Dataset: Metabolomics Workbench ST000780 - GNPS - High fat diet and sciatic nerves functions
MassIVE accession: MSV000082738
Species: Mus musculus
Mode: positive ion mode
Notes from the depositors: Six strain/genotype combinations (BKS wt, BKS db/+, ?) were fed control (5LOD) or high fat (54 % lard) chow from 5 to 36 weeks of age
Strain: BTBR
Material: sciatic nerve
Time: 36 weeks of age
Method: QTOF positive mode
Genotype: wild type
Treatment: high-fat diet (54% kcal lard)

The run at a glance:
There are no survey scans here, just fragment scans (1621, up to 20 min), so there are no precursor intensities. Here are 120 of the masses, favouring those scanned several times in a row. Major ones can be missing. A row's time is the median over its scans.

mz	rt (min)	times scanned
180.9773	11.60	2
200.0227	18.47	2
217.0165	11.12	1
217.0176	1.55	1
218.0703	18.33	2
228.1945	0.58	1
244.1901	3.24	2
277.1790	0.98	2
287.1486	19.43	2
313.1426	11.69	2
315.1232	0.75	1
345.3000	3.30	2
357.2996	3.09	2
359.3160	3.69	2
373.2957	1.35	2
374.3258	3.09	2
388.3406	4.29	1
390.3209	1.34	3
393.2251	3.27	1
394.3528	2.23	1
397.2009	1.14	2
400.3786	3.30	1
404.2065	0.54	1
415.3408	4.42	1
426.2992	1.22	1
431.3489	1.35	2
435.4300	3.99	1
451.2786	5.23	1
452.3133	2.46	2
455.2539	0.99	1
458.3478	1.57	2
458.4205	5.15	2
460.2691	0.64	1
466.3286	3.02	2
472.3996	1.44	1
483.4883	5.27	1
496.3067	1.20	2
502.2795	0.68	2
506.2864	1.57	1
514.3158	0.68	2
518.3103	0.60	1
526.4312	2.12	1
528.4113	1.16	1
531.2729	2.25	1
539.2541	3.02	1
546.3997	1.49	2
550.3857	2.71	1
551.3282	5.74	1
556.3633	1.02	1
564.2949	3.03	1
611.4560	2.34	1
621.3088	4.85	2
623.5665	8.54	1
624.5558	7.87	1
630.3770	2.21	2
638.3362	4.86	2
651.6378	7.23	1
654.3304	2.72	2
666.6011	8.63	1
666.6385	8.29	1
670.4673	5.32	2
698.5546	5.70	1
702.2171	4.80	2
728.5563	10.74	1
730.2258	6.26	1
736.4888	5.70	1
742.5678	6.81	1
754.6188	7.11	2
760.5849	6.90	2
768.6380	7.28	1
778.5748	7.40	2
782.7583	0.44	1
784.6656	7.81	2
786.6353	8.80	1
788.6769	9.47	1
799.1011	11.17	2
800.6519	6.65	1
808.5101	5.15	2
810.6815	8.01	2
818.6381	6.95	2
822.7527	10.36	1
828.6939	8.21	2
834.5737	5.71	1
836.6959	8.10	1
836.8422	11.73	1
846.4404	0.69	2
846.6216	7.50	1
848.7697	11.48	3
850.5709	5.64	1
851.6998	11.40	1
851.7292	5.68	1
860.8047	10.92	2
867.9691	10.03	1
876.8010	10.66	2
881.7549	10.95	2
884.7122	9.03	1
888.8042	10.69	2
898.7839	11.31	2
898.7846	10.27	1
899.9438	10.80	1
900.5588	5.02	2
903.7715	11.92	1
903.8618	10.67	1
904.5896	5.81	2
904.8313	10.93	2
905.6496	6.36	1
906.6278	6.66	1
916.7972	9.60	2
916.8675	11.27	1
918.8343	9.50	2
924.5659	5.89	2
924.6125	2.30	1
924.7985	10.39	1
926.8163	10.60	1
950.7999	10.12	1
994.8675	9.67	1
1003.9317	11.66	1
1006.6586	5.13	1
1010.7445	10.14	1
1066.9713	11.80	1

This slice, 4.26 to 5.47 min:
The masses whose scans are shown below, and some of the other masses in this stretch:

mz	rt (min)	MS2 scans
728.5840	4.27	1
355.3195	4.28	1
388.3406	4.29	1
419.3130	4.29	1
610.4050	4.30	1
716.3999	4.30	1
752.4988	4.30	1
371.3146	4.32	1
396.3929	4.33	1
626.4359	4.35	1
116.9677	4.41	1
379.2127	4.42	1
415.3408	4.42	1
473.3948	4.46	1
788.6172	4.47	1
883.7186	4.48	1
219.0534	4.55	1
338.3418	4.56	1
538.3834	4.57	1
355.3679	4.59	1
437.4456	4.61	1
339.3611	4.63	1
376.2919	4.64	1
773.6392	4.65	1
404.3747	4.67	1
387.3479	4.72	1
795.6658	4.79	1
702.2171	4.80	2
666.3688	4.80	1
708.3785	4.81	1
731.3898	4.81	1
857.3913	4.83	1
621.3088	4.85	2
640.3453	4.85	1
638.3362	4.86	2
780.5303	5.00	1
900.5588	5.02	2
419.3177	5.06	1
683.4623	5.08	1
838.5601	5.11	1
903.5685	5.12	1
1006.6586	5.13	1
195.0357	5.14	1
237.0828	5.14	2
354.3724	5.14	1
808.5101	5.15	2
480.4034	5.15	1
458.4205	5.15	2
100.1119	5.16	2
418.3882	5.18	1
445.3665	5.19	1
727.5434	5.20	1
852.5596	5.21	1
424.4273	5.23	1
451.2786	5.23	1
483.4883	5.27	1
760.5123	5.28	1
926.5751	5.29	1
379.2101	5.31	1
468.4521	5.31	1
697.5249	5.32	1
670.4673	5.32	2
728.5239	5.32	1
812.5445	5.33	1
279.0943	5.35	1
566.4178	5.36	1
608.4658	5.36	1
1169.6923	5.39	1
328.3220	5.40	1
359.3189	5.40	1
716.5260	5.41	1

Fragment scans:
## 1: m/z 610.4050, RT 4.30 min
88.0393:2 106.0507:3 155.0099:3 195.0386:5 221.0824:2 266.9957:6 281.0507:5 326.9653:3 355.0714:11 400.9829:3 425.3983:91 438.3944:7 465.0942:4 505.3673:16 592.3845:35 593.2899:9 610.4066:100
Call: The ion is C30H61NO9P+. (p = 0.97). Class: Glycerophospholipids.
Peak formulas, by exact mass:
  425.3983 = C27H53O3+
  438.3944 = C27H52NO3+
  505.3673 = C27H54O6P+
  610.4066 = precursor

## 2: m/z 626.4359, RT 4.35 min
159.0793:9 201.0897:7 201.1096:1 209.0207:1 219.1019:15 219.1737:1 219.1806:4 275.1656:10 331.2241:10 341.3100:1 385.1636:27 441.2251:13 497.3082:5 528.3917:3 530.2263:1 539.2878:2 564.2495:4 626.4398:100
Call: Likely formula C38H56O6 ([M+NH4]+, ion C38H60NO6+). This scan alone may not settle the call. (p = 0.75).
Peak formulas, by exact mass:
  219.1019 = C13H15O3+
  275.1656 = C17H23O3+
  385.1636 = C22H25O6+
  441.2251 = C26H33O6+
  626.4398 = precursor
Possible structures for C38H56O6 [M+NH4]+ (probability):
  CC(C)(C)c1cc(CCC(=O)OCC=CCOC(=O)CCc2cc(C(C)(C)C)c(O)c(C(C)(C)C)c2)cc(C(C)(C)C)c1O, p=0.39
  other, p=0.61

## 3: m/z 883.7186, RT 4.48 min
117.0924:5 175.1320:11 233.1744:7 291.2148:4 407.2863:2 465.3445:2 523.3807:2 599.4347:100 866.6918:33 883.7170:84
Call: Precursor loses NH3 to 866.6918. Low-mass fragments fit 117.0924 C6H13O2+. No confident formula. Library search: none.

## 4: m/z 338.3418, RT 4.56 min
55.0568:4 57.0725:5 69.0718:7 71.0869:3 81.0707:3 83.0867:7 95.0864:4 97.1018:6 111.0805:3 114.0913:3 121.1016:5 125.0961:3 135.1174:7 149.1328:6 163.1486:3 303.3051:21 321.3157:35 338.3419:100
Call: [M+H]+ of FA 22:1 amide, C22H43NO; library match, given at the level the spectrum supports. Double-bond position and branching are not determined. Compound class: fatty acid amide.
Peak formulas, by exact mass:
  81.0707 = C6H9+
  83.0867 = C6H11+
  95.0864 = C7H11+
  97.1018 = C7H13+
  111.0805 = C7H11O+
  114.0913 = C6H12NO+
  121.1016 = C9H13+
  125.0961 = C8H13O+
  135.1174 = C10H15+
  149.1328 = C11H17+
  163.1486 = C12H19+
  303.3051 = C22H39+ (loss of H2O + NH3)
  321.3157 = C22H41O+ (loss of NH3)
  338.3419 = precursor

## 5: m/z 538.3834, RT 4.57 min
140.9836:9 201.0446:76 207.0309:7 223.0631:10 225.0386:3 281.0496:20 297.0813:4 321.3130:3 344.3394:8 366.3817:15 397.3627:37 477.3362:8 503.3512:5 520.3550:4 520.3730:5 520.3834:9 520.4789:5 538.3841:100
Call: Tentative composition C27H57NO7P+. This scan alone may not settle the call.

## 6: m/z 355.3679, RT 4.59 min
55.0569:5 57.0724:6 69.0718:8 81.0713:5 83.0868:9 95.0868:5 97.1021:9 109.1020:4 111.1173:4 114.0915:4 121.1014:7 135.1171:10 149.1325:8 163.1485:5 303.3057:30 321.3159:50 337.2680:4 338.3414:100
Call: Comes out with scan 4, and the two masses fit one molecule, C22H43NO, as [M+H]+ there and [M+NH4]+ here. So this ion is probably C22H47N2O+.
Peak formulas, by exact mass:
  83.0868 = C6H11+
  95.0868 = C7H11+
  97.1021 = C7H13+
  109.1020 = C8H13+
  111.1173 = C8H15+
  114.0915 = C6H12NO+
  121.1014 = C9H13+
  135.1171 = C10H15+
  149.1325 = C11H17+
  163.1485 = C12H19+
  338.3414 = C22H44NO+ (loss of NH3)

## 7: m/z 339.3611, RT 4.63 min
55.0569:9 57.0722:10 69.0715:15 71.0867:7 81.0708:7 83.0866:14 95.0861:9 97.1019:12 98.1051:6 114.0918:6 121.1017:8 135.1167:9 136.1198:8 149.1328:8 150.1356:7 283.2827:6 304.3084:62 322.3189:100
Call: Low-mass fragments fit 135.1167 C10H15+, 121.1017 C9H13+, 97.1019 C7H13+, 95.0861 C7H11+, 83.0866 C6H11+, 81.0708 C6H9+, 71.0867 C5H11+. No confident formula. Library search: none.

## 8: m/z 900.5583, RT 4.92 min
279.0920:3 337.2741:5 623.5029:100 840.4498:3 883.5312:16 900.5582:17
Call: PI 38:6, C47H79O13P, [M+NH4]+; phosphatidylinositol by its class-specific fragments. Only the total of carbons and double bonds is known.
Peak formulas, by exact mass:
  337.2741 = C21H37O3+
  883.5312 = C47H80O13P+ (loss of NH3)
  900.5582 = precursor

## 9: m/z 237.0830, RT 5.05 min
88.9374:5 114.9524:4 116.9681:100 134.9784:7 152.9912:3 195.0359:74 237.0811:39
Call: Reads as inorganic or metal-containing ion. (p = 0.93)

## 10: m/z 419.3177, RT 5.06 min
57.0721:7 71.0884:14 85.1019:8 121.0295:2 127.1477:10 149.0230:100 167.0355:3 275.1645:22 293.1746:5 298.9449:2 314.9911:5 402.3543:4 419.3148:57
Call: [M+H]+ of C26H42O4; probably Diisononyl phthalate, CC(C)CCCCCCOC(=O)c1ccccc1C(=O)OCCCCCCC(C)C or a near isomer. (p = 0.76). Class: Benzene and substituted derivatives.
Peak formulas, by exact mass:
  85.1019 = C6H13+
  127.1477 = C9H19+
  149.0230 = C8H5O3+
  275.1645 = C17H23O3+
  293.1746 = C17H25O4+
  419.3148 = precursor

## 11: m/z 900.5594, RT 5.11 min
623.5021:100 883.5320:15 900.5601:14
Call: Likely formula C47H79O13P ([M+NH4]+, ion C47H83NO13P+). (p = 0.90). Class: Glycerophospholipids.
Peak formulas, by exact mass:
  883.5320 = C47H80O13P+ (loss of NH3)
  900.5601 = precursor

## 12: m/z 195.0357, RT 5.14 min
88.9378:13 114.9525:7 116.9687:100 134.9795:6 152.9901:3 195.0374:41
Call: Reads as inorganic or metal-containing ion. (p = 0.80)

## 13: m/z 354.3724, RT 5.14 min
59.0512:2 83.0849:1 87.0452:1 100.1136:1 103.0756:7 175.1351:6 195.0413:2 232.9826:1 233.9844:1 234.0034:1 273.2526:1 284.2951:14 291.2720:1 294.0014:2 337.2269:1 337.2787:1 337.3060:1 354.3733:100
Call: Likely formula C23H47NO ([M+H]+, ion C23H48NO+).

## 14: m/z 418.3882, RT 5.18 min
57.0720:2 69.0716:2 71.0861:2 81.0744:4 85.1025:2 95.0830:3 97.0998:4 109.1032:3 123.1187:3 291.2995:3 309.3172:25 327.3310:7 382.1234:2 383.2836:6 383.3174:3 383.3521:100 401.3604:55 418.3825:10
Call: A weak lead: MG 21:0, C24H48O4, [M+NH4]+. (p = 0.54).
Peak formulas, by exact mass:
  309.3172 = C21H41O+
  383.3521 = C24H47O3+ (loss of H2O + NH3)
  401.3604 = C24H49O4+ (loss of NH3)

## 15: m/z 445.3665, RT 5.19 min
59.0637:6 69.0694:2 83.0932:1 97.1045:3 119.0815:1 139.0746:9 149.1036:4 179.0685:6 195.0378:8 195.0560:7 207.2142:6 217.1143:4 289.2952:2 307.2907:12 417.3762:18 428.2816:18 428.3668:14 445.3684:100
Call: Tentative composition C29H49O3+. This scan alone may not settle the call.

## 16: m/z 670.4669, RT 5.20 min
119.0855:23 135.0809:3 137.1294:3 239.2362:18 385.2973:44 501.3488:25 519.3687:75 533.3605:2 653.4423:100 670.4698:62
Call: Tentative composition C40H64NO7+. (p = 0.62).
Peak formulas, by exact mass:
  119.0855 = C9H11+
  239.2362 = C16H31O+
  385.2973 = C22H41O5+
  501.3488 = C30H47NO5+•
  519.3687 = C31H51O6+
  653.4423 = C40H61O7+ (loss of NH3)
  670.4698 = precursor

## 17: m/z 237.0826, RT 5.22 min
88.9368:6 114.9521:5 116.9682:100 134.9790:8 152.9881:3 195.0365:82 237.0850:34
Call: Reads as inorganic or metal-containing ion. (p = 0.93)

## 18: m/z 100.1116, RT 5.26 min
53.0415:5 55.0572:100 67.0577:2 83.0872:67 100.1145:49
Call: Tentative composition C6H14N+. This scan alone may not settle the call.

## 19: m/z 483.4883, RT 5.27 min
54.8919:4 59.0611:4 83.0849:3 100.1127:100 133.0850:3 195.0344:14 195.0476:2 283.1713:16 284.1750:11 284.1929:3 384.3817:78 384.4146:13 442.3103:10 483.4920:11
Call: Tentative composition C30H63N2O2+. (p = 0.68).
Peak formulas, by exact mass:
  59.0611 = C2H7N2+
  100.1127 = C6H14N+
  384.3817 = C24H50NO2+ (loss of C6H13N)
  483.4920 = precursor

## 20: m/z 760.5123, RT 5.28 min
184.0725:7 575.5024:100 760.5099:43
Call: Tentative composition C40H75NO10P+. (p = 0.87). Class: Glycerophospholipids.
Peak formulas, by exact mass:
  184.0725 = C5H15NO4P+
  575.5024 = C37H67O4+
  760.5099 = precursor

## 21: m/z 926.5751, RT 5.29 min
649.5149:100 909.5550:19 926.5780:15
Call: Likely formula C49H81O13P ([M+NH4]+, ion C49H85NO13P+). (p = 0.82).
Peak formulas, by exact mass:
  909.5550 = C49H82O13P+ (loss of NH3)
  926.5780 = precursor

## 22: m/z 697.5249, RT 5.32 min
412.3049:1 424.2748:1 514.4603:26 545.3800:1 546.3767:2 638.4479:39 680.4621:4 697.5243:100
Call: The ion is C37H75N2NaO6P+.

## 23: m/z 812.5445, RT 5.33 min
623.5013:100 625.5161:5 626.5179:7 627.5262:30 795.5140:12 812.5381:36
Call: phosphatidylglycerol (or its isomer BMP); PG 38:6; C44H75O10P; [M+NH4]+.
Peak formulas, by exact mass:
  626.5179 = C40H68NO4+
  795.5140 = C44H76O10P+ (loss of NH3)
  812.5381 = precursor

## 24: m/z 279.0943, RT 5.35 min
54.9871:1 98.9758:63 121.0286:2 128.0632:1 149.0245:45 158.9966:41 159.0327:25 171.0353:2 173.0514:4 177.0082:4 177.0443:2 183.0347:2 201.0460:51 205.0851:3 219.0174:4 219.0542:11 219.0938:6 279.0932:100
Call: The ion is C18H16OP+. Much of the strong signal is not assigned to this ion.

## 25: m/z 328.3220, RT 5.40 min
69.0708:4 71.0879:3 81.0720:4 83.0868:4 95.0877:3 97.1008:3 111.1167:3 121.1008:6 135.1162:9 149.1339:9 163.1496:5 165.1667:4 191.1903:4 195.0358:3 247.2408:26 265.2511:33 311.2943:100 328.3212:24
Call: Probably FA 18:1 ethyl ester, C20H38O2, as [M+NH4]+. (p = 0.72).
Peak formulas, by exact mass:
  69.0708 = C5H9+
  83.0868 = C6H11+
  121.1008 = C9H13+
  135.1162 = C10H15+
  149.1339 = C11H17+
  163.1496 = C12H19+
  247.2408 = C18H31+
  265.2511 = C18H33O+
  311.2943 = C20H39O2+ (loss of NH3)
  328.3212 = precursor

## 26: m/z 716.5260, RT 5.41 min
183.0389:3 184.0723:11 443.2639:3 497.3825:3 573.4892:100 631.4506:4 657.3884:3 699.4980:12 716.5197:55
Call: Precursor loses NH3 to 699.4980. Candidate ion formulas, none certain: C39H75NO8P+, score 0.11. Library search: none.

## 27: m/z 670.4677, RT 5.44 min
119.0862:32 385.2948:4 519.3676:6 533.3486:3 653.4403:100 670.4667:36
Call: Likely formula C40H60O7 ([M+NH4]+, ion C40H64NO7+). (p = 0.78).
Peak formulas, by exact mass:
  119.0862 = C9H11+
  385.2948 = C22H41O5+
  519.3676 = C31H51O6+
  653.4403 = C40H61O7+ (loss of NH3)
  670.4667 = precursor

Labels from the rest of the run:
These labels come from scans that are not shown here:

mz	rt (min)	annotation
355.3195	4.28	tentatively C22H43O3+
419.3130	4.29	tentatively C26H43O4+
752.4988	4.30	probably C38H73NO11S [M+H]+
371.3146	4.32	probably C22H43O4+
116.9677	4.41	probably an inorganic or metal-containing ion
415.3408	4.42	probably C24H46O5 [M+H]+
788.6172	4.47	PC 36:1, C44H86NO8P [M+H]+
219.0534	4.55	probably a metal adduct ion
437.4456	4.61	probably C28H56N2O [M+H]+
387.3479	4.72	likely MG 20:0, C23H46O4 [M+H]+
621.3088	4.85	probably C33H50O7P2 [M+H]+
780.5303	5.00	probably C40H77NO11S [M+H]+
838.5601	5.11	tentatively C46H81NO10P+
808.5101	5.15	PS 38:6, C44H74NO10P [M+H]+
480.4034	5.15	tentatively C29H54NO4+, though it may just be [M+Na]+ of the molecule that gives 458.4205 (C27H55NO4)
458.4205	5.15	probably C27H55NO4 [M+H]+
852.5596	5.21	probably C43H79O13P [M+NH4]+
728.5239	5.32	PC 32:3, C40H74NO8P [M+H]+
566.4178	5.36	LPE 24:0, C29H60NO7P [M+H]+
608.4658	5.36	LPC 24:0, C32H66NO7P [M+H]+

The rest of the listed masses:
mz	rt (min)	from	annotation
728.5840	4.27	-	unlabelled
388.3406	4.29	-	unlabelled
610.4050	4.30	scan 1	C30H61NO9P+
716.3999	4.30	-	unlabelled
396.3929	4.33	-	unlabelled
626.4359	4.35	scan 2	probably C38H56O6 [M+NH4]+
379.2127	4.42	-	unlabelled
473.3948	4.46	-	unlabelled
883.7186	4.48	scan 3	unlabelled
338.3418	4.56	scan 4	putatively FA 22:1 amide, C22H43NO [M+H]+, usually a lab contaminant
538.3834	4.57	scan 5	tentatively C27H57NO7P+
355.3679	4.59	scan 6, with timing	probably [M+NH4]+ of the molecule that gives 338.3418 (putatively FA 22:1 amide), usually a lab contaminant
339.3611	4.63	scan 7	unlabelled
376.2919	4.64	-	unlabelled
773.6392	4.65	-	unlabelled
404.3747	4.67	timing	probably [M+NH4]+ of the molecule that gives 387.3479 (likely MG 20:0)
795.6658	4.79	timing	probably [2M+Na]+ of the molecule that gives 387.3479 (likely MG 20:0)
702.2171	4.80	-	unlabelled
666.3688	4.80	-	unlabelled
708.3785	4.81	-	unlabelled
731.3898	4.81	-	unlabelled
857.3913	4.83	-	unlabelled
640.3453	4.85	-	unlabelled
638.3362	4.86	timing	probably [M+NH4]+ of the molecule that gives 621.3088 (C33H50O7P2)
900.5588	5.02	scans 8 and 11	PI 38:6, C47H79O13P [M+NH4]+
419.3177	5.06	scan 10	likely Diisononyl phthalate or an isomer, C26H42O4 [M+H]+, usually a lab contaminant
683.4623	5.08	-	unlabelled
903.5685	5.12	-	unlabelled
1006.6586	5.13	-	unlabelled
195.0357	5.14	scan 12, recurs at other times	probably an inorganic or metal-containing ion (perhaps background, or a peak's tail)
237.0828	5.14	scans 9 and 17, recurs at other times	probably an inorganic or metal-containing ion (perhaps background, or a peak's tail)
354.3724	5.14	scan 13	probably C23H47NO [M+H]+
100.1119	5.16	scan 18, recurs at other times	tentatively C6H14N+ (perhaps background, or a peak's tail)
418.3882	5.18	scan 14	tentatively MG 21:0, C24H48O4 [M+NH4]+
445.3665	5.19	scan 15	tentatively C29H49O3+
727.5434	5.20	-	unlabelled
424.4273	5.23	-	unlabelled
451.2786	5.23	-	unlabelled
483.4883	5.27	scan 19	tentatively C30H63N2O2+
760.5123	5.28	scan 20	tentatively C40H75NO10P+
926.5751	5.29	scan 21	probably C49H81O13P [M+NH4]+
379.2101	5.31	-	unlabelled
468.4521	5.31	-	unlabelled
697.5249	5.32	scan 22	probably C37H75N2NaO6P+
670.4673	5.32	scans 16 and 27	probably C40H60O7 [M+NH4]+
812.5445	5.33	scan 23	PG 38:6 or its isomer BMP, C44H75O10P [M+NH4]+
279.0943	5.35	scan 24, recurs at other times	probably C18H16OP+ (the spectrum may be mixed) (perhaps background, or a peak's tail)
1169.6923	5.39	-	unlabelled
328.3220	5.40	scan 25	likely FA 18:1 ethyl ester, C20H38O2 [M+NH4]+
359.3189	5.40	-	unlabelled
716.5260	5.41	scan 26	unlabelled

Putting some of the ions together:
- At 4.56 min, 2 masses probably come from one molecule, putatively FA 22:1 amide (C22H43NO), usually a lab contaminant: 338.3418 [M+H]+ and 355.3679 [M+NH4]+.
- At 4.72 min, 3 masses probably come from one molecule, likely MG 20:0 (C23H46O4): 387.3479 [M+H]+, 404.3747 [M+NH4]+ and 795.6658 [2M+Na]+.
- At 4.85 min, 2 masses probably come from one molecule, C33H50O7P2: 621.3088 [M+H]+ and 638.3362 [M+NH4]+.